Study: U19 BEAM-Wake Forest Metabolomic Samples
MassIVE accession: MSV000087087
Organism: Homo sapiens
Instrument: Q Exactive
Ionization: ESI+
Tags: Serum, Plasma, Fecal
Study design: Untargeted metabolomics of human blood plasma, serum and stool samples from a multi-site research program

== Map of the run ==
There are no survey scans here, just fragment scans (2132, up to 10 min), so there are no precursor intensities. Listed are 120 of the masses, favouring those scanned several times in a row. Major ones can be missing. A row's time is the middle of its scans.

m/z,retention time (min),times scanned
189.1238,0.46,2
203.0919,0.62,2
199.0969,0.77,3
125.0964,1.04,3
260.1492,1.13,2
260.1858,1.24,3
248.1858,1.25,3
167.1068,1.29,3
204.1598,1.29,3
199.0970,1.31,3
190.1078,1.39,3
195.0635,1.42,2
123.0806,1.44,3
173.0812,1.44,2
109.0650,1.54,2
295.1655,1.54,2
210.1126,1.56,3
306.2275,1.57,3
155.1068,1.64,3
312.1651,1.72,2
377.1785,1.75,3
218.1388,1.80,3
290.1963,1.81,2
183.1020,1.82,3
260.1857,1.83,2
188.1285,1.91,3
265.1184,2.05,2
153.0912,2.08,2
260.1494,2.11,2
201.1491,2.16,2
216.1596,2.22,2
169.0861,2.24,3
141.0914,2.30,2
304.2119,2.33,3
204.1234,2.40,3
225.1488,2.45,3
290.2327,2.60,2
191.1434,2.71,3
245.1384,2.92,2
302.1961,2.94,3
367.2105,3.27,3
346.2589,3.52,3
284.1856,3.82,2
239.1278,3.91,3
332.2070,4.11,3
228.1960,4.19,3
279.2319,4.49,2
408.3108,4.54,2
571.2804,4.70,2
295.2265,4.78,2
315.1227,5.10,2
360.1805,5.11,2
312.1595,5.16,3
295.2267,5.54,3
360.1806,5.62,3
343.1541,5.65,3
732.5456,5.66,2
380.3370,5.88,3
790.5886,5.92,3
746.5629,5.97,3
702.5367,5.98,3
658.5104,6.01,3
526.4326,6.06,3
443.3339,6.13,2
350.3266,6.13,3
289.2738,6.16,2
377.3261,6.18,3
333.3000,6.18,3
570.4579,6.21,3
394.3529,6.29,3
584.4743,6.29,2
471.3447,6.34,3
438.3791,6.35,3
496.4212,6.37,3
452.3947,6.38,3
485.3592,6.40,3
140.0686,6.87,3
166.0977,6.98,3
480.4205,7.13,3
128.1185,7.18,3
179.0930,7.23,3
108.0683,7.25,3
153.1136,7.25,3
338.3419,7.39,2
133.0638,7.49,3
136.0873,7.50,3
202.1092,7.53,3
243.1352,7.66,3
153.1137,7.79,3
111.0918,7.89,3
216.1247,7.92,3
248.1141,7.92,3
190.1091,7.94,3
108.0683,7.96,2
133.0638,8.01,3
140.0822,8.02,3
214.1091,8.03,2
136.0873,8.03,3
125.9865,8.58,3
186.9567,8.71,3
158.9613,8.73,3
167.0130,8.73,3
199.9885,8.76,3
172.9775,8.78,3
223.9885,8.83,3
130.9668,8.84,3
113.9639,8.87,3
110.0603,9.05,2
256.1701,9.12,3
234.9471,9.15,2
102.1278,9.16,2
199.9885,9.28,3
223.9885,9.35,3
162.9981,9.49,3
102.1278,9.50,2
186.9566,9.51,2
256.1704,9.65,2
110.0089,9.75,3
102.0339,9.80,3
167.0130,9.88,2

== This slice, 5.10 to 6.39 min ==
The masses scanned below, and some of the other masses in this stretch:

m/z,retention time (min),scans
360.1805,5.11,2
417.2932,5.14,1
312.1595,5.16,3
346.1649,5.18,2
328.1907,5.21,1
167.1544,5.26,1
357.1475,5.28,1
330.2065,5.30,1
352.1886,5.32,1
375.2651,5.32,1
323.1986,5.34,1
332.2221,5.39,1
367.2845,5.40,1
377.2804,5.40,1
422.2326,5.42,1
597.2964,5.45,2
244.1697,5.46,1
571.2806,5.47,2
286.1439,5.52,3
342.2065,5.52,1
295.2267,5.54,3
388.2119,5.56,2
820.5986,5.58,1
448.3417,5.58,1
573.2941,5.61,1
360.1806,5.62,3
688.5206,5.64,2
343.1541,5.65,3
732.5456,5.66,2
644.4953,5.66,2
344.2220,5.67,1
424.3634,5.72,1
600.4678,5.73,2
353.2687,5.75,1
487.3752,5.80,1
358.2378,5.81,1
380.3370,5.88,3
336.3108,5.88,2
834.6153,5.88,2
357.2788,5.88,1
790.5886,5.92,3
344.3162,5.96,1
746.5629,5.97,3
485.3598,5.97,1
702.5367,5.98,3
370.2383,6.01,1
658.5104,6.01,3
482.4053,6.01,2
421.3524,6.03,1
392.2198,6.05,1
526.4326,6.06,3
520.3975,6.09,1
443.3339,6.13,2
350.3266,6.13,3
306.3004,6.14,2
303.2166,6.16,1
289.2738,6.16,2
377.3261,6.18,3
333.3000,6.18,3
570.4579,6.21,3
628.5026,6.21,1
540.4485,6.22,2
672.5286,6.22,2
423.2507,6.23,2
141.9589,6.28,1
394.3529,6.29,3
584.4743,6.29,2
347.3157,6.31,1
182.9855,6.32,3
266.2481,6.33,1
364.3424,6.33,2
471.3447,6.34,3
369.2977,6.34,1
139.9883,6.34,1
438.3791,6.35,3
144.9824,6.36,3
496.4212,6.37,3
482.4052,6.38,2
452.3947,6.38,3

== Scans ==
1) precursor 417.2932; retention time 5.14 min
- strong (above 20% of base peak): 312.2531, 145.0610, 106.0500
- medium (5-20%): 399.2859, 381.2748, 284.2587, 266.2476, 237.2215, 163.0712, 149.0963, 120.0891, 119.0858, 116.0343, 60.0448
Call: Small ions: 149.0963 C10H13O+, 145.0610 C5H9N2O3+, 119.0858 C9H11+, 116.0343 C4H6NO3+, 106.0500 C3H8NO3+, 60.0448 C2H6NO+. No confident formula. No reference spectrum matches.

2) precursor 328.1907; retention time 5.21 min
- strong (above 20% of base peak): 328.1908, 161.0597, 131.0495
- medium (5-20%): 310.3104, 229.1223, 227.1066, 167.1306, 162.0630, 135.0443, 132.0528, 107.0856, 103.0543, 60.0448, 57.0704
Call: Composition C20H26NO3+; not identified further.
Peaks: 57.0704 C4H9+ | 60.0448 C2H6NO+ | 103.0543 C8H7+ | 107.0856 C8H11+ | 131.0495 C9H7O+ | 135.0443 C8H7O2+ | 161.0597 C10H9O2+ | 227.1066 C15H15O2+ | 229.1223 C15H17O2+ (loss of C5H9NO) | 328.1908 C20H26NO3+ (precursor)

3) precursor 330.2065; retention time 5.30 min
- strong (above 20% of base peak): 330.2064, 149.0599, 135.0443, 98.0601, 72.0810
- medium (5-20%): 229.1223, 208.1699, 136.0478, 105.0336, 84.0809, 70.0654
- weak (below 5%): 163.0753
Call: Composition C20H28NO3+; not identified further.
Peaks: 70.0654 C4H8N+ | 72.0810 C4H10N+ | 84.0809 C5H10N+ | 98.0601 C5H8NO+ | 105.0336 C7H5O+ | 135.0443 C8H7O2+ | 149.0599 C9H9O2+ | 208.1699 C13H22NO+ | 229.1223 C15H17O2+ | 330.2064 C20H28NO3+ (precursor)

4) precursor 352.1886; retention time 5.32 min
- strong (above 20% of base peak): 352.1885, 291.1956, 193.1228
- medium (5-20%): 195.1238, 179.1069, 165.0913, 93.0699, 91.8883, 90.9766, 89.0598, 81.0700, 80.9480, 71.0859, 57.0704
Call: [M+Na]+ of C20H27NO3; best candidate, uncertain: Piperamide-C9:1, O=C(CCCCCCC=Cc1ccc2c(c1)OCO2)N1CCCC1. This ion alone may not settle the call.
Peaks: 57.0704 C4H9+ | 71.0859 C5H11+ | 81.0700 C6H9+ | 93.0699 C7H9+ | 165.0913 C10H13O2+ | 179.1069 C11H15O2+ | 193.1228 C12H17O2+ | 352.1885 C20H27NNaO3+ (precursor)

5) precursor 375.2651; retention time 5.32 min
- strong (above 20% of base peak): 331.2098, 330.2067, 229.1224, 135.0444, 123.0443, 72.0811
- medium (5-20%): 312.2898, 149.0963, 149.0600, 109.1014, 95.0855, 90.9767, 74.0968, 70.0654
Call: Composition C22H35N2O3+; not identified further.
Peaks: 70.0654 C4H8N+ | 72.0811 C4H10N+ | 74.0968 C4H12N+ | 95.0855 C7H11+ | 109.1014 C8H13+ | 123.0443 C7H7O2+ | 135.0444 C8H7O2+ | 149.0600 C9H9O2+ | 149.0963 C10H13O+ | 229.1224 C15H17O2+ | 330.2067 C20H28NO3+ (loss of C2H7N)

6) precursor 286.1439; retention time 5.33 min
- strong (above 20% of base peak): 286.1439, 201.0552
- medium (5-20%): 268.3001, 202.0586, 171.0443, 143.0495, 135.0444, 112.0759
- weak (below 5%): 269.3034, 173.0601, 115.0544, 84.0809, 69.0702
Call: Composition C17H20NO3+; not identified further. Likely class: Benzodioxoles. May be an in-source fragment.
Peaks: 69.0702 C5H9+ | 112.0759 C6H10NO+ | 135.0444 C8H7O2+ | 143.0495 C10H7O+ | 171.0443 C11H7O2+ | 173.0601 C11H9O2+ | 201.0552 C12H9O3+ (loss of C5H11N) | 286.1439 C17H20NO3+ (precursor)

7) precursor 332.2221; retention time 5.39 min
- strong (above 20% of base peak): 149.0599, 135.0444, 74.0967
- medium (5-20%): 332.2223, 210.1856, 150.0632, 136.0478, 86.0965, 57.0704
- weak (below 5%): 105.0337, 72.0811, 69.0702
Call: Composition C20H30NO3+; not identified further. Likely class: Benzodioxoles.
Peaks: 57.0704 C4H9+ | 69.0702 C5H9+ | 74.0967 C4H12N+ | 86.0965 C5H12N+ | 105.0337 C7H5O+ | 135.0444 C8H7O2+ | 149.0599 C9H9O2+ | 210.1856 C13H24NO+ | 332.2223 C20H30NO3+ (precursor)

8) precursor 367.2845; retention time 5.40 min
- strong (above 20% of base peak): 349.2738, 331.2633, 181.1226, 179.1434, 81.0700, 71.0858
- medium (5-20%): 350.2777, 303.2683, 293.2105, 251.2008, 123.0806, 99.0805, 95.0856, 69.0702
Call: Ion C22H39O4+, likely [M+H]+ of C22H38O4; structure open.
Peaks: 69.0702 C5H9+ | 71.0858 C5H11+ | 81.0700 C6H9+ | 95.0856 C7H11+ | 99.0805 C6H11O+ | 123.0806 C8H11O+ | 179.1434 C12H19O+ | 181.1226 C11H17O2+ | 251.2008 C16H27O2+ | 303.2683 C21H35O+ (loss of CH2O2 + H2O) | 331.2633 C22H35O2+ (loss of 2 H2O) | 349.2738 C22H37O3+ (loss of H2O)

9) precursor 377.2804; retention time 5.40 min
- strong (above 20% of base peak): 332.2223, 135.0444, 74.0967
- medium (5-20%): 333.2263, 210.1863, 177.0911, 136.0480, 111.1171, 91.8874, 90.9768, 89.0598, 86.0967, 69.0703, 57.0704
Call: Ion formula probably C22H37N2O3+.
Peaks: 57.0704 C4H9+ | 69.0703 C5H9+ | 74.0967 C4H12N+ | 86.0967 C5H12N+ | 111.1171 C8H15+ | 135.0444 C8H7O2+ | 177.0911 C11H13O2+ | 210.1863 C13H24NO+ | 332.2223 C20H30NO3+ (loss of C2H7N)

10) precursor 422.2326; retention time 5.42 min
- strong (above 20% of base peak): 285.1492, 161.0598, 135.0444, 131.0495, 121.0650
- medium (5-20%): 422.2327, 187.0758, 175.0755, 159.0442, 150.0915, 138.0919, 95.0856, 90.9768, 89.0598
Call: Formula candidates: C26H32NO4+, score 0.84. The first would be C26H31NO4 as [M+H]+. Under C26H32NO4+: fragments: 285.1492 C18H21O3+, 187.0758 C12H11O2+, 175.0755 C11H11O2+, 161.0598 C10H9O2+, 159.0442 C10H7O2+, 150.0915 C9H12NO+, 138.0919 C8H12NO+, 135.0444 C8H7O2+, 131.0495 C9H7O+, 121.0650 C8H9O+, 95.0856 C7H11+. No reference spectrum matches.

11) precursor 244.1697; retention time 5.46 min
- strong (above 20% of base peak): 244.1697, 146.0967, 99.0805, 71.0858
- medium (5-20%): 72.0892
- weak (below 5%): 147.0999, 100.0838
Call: Ion C16H22NO+, likely [M+H]+ of C16H21NO; structure open.
Peaks: 71.0858 C5H11+ | 99.0805 C6H11O+ | 146.0967 C10H12N+ (loss of C6H10O) | 244.1697 C16H22NO+ (precursor)

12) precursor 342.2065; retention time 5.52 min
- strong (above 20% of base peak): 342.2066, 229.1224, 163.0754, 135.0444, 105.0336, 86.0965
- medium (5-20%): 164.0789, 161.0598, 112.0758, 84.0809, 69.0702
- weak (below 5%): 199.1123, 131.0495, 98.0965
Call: Composition C21H28NO3+; not identified further.
Peaks: 69.0702 C5H9+ | 84.0809 C5H10N+ | 86.0965 C5H12N+ | 98.0965 C6H12N+ | 105.0336 C7H5O+ | 112.0758 C6H10NO+ | 131.0495 C9H7O+ | 135.0444 C8H7O2+ | 161.0598 C10H9O2+ | 163.0754 C10H11O2+ | 199.1123 C14H15O+ | 229.1224 C15H17O2+ | 342.2066 C21H28NO3+ (precursor)

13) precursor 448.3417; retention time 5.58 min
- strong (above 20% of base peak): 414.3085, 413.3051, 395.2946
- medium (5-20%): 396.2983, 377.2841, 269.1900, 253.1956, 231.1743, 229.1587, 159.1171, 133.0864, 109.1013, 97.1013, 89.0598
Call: Tentatively CC(CCCC(C)C1CCC2C3C(O)CC4=CC(=O)CCC4(C)C3CCC12C)C(=O)O or a related isomer (C27H42O4, [M+NH4]+). Likely class: Steroids and steroid derivatives.
Ranked candidates for C27H42O4 [M+NH4]+: 0.27 CC(CCCC(C)C1CCC2C3C(O)CC4=CC(=O)CCC4(C)C3CCC12C)C(=O)O | 0.73 other
Peaks: 97.1013 C7H13+ | 109.1013 C8H13+ | 159.1171 C12H15+ | 229.1587 C16H21O+ | 231.1743 C16H23O+ | 377.2841 C27H37O+ | 395.2946 C27H39O2+ (loss of 2 H2O + NH3) | 413.3051 C27H41O3+ (loss of H2O + NH3)

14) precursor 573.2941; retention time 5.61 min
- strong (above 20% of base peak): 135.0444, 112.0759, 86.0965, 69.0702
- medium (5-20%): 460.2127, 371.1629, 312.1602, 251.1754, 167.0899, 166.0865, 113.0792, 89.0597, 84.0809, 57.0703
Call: Ion C34H41N2O6+, likely [M+H]+ of C34H40N2O6; structure open. Likely class: Benzodioxoles.
Peaks: 57.0703 C4H9+ | 69.0702 C5H9+ | 84.0809 C5H10N+ | 86.0965 C5H12N+ | 112.0759 C6H10NO+ | 135.0444 C8H7O2+ | 166.0865 C9H12NO2+ | 251.1754 C14H23N2O2+ | 312.1602 C19H22NO3+ | 460.2127 C28H30NO5+

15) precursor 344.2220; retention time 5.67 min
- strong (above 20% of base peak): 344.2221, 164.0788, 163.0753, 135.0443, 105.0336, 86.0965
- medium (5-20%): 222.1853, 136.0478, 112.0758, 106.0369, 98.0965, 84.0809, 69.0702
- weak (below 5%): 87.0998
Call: Composition C21H30NO3+; not identified further. Likely class: Benzodioxoles. May be an in-source fragment.
Peaks: 69.0702 C5H9+ | 84.0809 C5H10N+ | 86.0965 C5H12N+ | 98.0965 C6H12N+ | 105.0336 C7H5O+ | 112.0758 C6H10NO+ | 135.0443 C8H7O2+ | 163.0753 C10H11O2+ | 222.1853 C14H24NO+ | 344.2221 C21H30NO3+ (precursor)

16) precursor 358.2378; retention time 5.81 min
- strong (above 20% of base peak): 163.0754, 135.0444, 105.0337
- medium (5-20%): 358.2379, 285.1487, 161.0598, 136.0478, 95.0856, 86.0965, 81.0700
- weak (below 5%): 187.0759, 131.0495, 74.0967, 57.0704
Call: Tentatively CC(C)CNC(=O)C=CCCCCCCC=Cc1ccc2c(c1)OCO2 or a related isomer (C22H31NO3, [M+H]+).
Ranked candidates for C22H31NO3 [M+H]+: 0.16 CC(C)CNC(=O)C=CCCCCCCC=Cc1ccc2c(c1)OCO2 | 0.84 other
Peaks: 57.0704 C4H9+ | 74.0967 C4H12N+ | 81.0700 C6H9+ | 86.0965 C5H12N+ | 95.0856 C7H11+ | 105.0337 C7H5O+ | 135.0444 C8H7O2+ | 161.0598 C10H9O2+ | 163.0754 C10H11O2+ | 285.1487 C18H21O3+ (loss of C4H11N) | 358.2379 C22H32NO3+ (precursor)

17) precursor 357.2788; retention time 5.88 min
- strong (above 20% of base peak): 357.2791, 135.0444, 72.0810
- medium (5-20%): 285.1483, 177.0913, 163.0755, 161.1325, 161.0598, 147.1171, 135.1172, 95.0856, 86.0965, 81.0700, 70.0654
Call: Small ions: 161.1325 C12H17+, 147.1171 C11H15+, 135.1172 C10H15+, 95.0856 C7H11+, 86.0965 C5H12N+, 81.0700 C6H9+, 72.0810 C4H10N+, 70.0654 C4H8N+. No confident formula. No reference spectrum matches.

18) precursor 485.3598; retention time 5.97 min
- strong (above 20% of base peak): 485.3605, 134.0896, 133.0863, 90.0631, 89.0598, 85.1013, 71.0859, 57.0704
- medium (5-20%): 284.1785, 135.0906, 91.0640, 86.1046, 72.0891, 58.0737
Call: Ion C29H50NaO4+, likely [M+Na]+ of C29H50O4; structure open. This ion alone may not settle the call.
Peaks: 57.0704 C4H9+ | 71.0859 C5H11+ | 85.1013 C6H13+ | 485.3605 C29H50NaO4+ (precursor)

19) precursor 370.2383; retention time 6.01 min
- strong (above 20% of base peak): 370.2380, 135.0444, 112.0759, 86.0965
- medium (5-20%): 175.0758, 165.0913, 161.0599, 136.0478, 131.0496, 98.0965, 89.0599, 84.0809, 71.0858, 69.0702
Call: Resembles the [M+H]+ spectrum of Piperolein B (O=C(CCCCCCC=Cc1ccc2c(c1)OCO2)N1CCCCC1, m/z 344.2220); the precursor differs by +C2H2. Ion C23H32NO3+, neutral C23H31NO3. The scaffold is a hypothesis.
Peaks: 69.0702 C5H9+ | 84.0809 C5H10N+ | 86.0965 C5H12N+ | 98.0965 C6H12N+ | 112.0759 C6H10NO+ | 131.0496 C9H7O+ | 135.0444 C8H7O2+ | 161.0599 C10H9O2+ | 175.0758 C11H11O2+ | 370.2380 C23H32NO3+ (precursor)

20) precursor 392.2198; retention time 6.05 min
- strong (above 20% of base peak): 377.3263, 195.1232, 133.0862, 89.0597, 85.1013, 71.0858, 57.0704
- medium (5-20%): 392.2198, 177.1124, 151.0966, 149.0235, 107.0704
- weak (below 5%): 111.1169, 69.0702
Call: Elutes with scan 19, and the two masses fit one molecule, C23H31NO3, as [M+H]+ there and [M+Na]+ here. The ion is then C23H31NNaO3+.
Peaks: 57.0704 C4H9+ | 71.0858 C5H11+ | 85.1013 C6H13+ | 107.0704 C4H11O3+ | 149.0235 C8H5O3+ | 392.2198 C23H31NNaO3+ (precursor)

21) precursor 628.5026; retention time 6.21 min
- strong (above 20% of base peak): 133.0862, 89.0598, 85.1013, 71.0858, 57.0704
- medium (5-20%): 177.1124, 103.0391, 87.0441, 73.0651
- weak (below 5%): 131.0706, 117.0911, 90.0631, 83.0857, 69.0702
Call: Ion C32H70NO10+, likely [M+NH4]+ of C32H66O10; structure open. Likely class: Organooxygen compounds.
Ranked candidates for C32H66O10 [M+NH4]+: 0.50 CCCCCCCCCCCCCCOCCOCCOCCOCCOCCOCCOCCOCCOCCO | 0.50 other
Peaks: 57.0704 C4H9+ | 69.0702 C5H9+ | 71.0858 C5H11+ | 73.0651 C4H9O+ | 85.1013 C6H13+ | 87.0441 C4H7O2+ | 89.0598 C4H9O2+ | 103.0391 C4H7O3+ | 117.0911 C6H13O2+ | 133.0862 C6H13O3+ | 177.1124 C8H17O4+

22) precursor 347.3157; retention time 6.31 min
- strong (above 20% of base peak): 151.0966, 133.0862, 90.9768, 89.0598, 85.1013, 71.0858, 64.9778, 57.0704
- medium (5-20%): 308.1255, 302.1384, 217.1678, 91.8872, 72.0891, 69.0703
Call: Tentatively 2-[2-(2-tetradecoxyethoxy)ethoxy]ethanol, CCCCCCCCCCCCCCOCCOCCOCCO or a related isomer (C20H42O4, [M+H]+).
Peaks: 57.0704 C4H9+ | 69.0703 C5H9+ | 71.0858 C5H11+ | 85.1013 C6H13+ | 151.0966 C6H15O4+

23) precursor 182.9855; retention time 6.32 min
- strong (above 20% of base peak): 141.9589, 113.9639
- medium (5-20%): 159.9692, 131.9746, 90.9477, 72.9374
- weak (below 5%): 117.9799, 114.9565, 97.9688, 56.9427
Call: Reads as inorganic or metal-containing ion.

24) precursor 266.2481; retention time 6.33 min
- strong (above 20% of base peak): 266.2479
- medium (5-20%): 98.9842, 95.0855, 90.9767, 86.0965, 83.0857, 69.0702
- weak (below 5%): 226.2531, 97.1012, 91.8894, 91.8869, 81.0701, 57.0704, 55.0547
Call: Ion formula probably C17H32NO+.
Peaks: 55.0547 C4H7+ | 57.0704 C4H9+ | 69.0702 C5H9+ | 81.0701 C6H9+ | 83.0857 C6H11+ | 86.0965 C5H12N+ | 95.0855 C7H11+ | 97.1012 C7H13+ | 266.2479 C17H32NO+ (precursor)

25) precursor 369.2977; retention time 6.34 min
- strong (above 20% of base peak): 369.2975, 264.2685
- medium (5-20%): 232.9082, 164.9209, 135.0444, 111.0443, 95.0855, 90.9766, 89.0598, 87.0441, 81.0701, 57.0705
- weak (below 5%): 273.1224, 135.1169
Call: Comes out with scan 22, and the two masses fit one molecule, C20H42O4, as [M+H]+ there and [M+Na]+ here. So this ion is probably C20H42NaO4+.

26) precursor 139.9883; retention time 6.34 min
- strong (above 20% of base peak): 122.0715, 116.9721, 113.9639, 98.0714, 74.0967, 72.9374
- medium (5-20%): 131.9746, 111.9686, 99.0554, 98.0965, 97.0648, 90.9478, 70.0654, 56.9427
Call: Reads as inorganic or metal-containing ion. A better scan would help confirm this.

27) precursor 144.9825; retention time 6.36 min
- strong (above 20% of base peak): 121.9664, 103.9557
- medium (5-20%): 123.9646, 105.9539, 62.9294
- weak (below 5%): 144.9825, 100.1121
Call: Reads as inorganic or metal-containing ion.

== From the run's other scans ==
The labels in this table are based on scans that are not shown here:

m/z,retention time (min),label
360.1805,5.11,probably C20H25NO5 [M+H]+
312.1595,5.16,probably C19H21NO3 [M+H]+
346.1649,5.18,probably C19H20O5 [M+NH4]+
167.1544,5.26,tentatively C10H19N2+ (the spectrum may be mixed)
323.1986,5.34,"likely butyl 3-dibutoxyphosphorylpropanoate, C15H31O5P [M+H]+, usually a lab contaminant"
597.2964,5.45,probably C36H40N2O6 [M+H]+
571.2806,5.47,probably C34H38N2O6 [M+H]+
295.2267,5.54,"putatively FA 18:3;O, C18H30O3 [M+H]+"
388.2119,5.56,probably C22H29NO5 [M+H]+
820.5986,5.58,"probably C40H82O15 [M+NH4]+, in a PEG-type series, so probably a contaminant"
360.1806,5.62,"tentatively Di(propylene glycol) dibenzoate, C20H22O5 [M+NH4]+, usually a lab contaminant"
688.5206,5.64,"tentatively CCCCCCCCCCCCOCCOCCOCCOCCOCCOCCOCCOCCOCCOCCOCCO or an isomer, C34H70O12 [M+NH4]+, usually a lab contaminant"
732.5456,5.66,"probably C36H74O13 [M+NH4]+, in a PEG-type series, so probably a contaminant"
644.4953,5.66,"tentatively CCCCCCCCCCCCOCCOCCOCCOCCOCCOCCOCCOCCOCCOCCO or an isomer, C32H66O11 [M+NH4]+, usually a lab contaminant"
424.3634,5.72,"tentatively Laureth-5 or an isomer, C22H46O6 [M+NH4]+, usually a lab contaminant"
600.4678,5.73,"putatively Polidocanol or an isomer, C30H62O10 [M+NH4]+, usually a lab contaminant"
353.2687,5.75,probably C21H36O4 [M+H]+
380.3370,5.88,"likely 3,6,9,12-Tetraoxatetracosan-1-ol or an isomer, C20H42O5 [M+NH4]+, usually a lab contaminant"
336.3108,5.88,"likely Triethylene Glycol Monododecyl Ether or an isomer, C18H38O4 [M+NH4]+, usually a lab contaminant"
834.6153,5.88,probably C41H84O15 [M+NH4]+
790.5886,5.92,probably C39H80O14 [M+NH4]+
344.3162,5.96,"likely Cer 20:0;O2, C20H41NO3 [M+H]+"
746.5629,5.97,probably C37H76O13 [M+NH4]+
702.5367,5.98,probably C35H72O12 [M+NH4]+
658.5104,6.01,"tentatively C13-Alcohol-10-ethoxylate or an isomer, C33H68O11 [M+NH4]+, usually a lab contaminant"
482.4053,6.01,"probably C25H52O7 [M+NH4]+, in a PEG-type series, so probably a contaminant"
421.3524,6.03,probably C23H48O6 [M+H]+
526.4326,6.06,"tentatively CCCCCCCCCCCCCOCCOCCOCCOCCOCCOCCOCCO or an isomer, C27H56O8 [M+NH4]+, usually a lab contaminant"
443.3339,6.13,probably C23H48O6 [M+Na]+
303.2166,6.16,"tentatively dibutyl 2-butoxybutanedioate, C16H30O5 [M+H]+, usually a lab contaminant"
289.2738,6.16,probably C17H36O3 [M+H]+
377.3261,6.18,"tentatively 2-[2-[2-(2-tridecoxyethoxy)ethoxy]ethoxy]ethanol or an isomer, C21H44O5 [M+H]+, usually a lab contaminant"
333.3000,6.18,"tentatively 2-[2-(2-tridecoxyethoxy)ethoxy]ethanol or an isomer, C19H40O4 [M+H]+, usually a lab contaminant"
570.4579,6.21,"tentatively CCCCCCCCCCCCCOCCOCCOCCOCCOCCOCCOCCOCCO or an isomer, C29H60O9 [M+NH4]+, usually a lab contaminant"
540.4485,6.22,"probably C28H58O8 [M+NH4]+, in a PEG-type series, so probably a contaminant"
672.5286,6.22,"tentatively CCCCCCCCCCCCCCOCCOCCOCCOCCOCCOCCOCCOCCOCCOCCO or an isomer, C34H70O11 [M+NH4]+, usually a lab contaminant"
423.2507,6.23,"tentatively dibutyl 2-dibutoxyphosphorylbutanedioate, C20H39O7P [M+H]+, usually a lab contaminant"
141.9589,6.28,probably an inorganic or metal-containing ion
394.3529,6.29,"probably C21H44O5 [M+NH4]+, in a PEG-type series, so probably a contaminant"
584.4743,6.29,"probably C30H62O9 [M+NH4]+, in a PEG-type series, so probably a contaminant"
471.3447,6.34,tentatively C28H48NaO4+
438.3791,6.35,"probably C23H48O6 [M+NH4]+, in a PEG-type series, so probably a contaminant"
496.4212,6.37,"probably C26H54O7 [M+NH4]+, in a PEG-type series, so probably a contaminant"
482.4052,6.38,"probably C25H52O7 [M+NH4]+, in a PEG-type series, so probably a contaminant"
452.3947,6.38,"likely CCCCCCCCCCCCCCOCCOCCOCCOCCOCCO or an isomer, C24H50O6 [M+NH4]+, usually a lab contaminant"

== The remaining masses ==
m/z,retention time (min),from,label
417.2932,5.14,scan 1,unknown
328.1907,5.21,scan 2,C20H26NO3+
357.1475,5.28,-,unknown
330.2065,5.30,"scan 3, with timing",probably [M+H]+ of the molecule that gives 352.1886 (tentatively Piperamide-C9:1)
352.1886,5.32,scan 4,"tentatively Piperamide-C9:1, C20H27NO3 [M+Na]+"
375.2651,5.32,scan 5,C22H35N2O3+
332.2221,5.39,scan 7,C20H30NO3+
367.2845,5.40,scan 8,probably C22H38O4 [M+H]+
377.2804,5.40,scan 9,tentatively C22H37N2O3+
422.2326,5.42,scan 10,unknown
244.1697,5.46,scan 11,probably C16H21NO [M+H]+
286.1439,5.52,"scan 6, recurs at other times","C17H20NO3+ (perhaps background, or a peak's tail)"
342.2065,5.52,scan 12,C21H28NO3+
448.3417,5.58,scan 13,"tentatively CC(CCCC(C)C1CCC2C3C(O)CC4=CC(=O)CCC4(C)C3CCC12C)C(=O)O or an isomer, C27H42O4 [M+NH4]+"
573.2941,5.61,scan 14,probably C34H40N2O6 [M+H]+
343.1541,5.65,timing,"probably [M+H]+ of the molecule that gives 360.1806 (tentatively Di(propylene glycol) dibenzoate), usually a lab contaminant"
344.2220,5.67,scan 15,C21H30NO3+
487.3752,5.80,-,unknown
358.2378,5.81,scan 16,"tentatively CC(C)CNC(=O)C=CCCCCCCC=Cc1ccc2c(c1)OCO2 or an isomer, C22H31NO3 [M+H]+"
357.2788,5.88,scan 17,unknown
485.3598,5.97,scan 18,probably C29H50O4 [M+Na]+
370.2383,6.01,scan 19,probably C23H31NO3 [M+H]+
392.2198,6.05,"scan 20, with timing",probably [M+Na]+ of the molecule that gives 370.2383 (C23H31NO3)
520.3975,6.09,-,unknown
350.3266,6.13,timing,"probably [M+NH4]+ of the molecule that gives 333.3000 (tentatively 2-[2-(2-tridecoxyethoxy)ethoxy]ethanol or an isomer), usually a lab contaminant"
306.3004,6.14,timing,probably [M+NH4]+ of the molecule that gives 289.2738 (C17H36O3)
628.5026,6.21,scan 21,"probably C32H66O10 [M+NH4]+, in a PEG-type series, so probably a contaminant"
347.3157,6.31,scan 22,"tentatively 2-[2-(2-tetradecoxyethoxy)ethoxy]ethanol or an isomer, C20H42O4 [M+H]+, usually a lab contaminant"
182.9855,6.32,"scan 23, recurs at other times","probably an inorganic or metal-containing ion (perhaps background, or a peak's tail)"
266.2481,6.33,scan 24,tentatively C17H32NO+
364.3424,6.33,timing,"probably [M+NH4]+ of the molecule that gives 347.3157 (tentatively 2-[2-(2-tetradecoxyethoxy)ethoxy]ethanol or an isomer), usually a lab contaminant"
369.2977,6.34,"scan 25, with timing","probably [M+Na]+ of the molecule that gives 347.3157 (tentatively 2-[2-(2-tetradecoxyethoxy)ethoxy]ethanol or an isomer), usually a lab contaminant"
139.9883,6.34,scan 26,probably an inorganic or metal-containing ion
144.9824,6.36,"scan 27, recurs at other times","probably an inorganic or metal-containing ion (perhaps background, or a peak's tail)"

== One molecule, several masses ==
- At 5.32 min, 2 masses probably come from one molecule, tentatively Piperamide-C9:1 (C20H27NO3): 352.1886 [M+Na]+ and 330.2065 [M+H]+.
- At 5.62 min, 2 masses probably come from one molecule, tentatively Di(propylene glycol) dibenzoate (C20H22O5), usually a lab contaminant: 360.1806 [M+NH4]+ and 343.1541 [M+H]+.
- At 6.01 min, 2 masses probably come from one molecule, C23H31NO3: 370.2383 [M+H]+ and 392.2198 [M+Na]+.
- At 6.16 min, 2 masses probably come from one molecule, C17H36O3: 289.2738 [M+H]+ and 306.3004 [M+NH4]+.
- At 6.18 min, 2 masses probably come from one molecule, tentatively 2-[2-(2-tridecoxyethoxy)ethoxy]ethanol or an isomer (C19H40O4), usually a lab contaminant: 333.3000 [M+H]+ and 350.3266 [M+NH4]+.
- At 6.31 min, 3 masses probably come from one molecule, tentatively 2-[2-(2-tetradecoxyethoxy)ethoxy]ethanol or an isomer (C20H42O4), usually a lab contaminant: 347.3157 [M+H]+, 369.2977 [M+Na]+ and 364.3424 [M+NH4]+.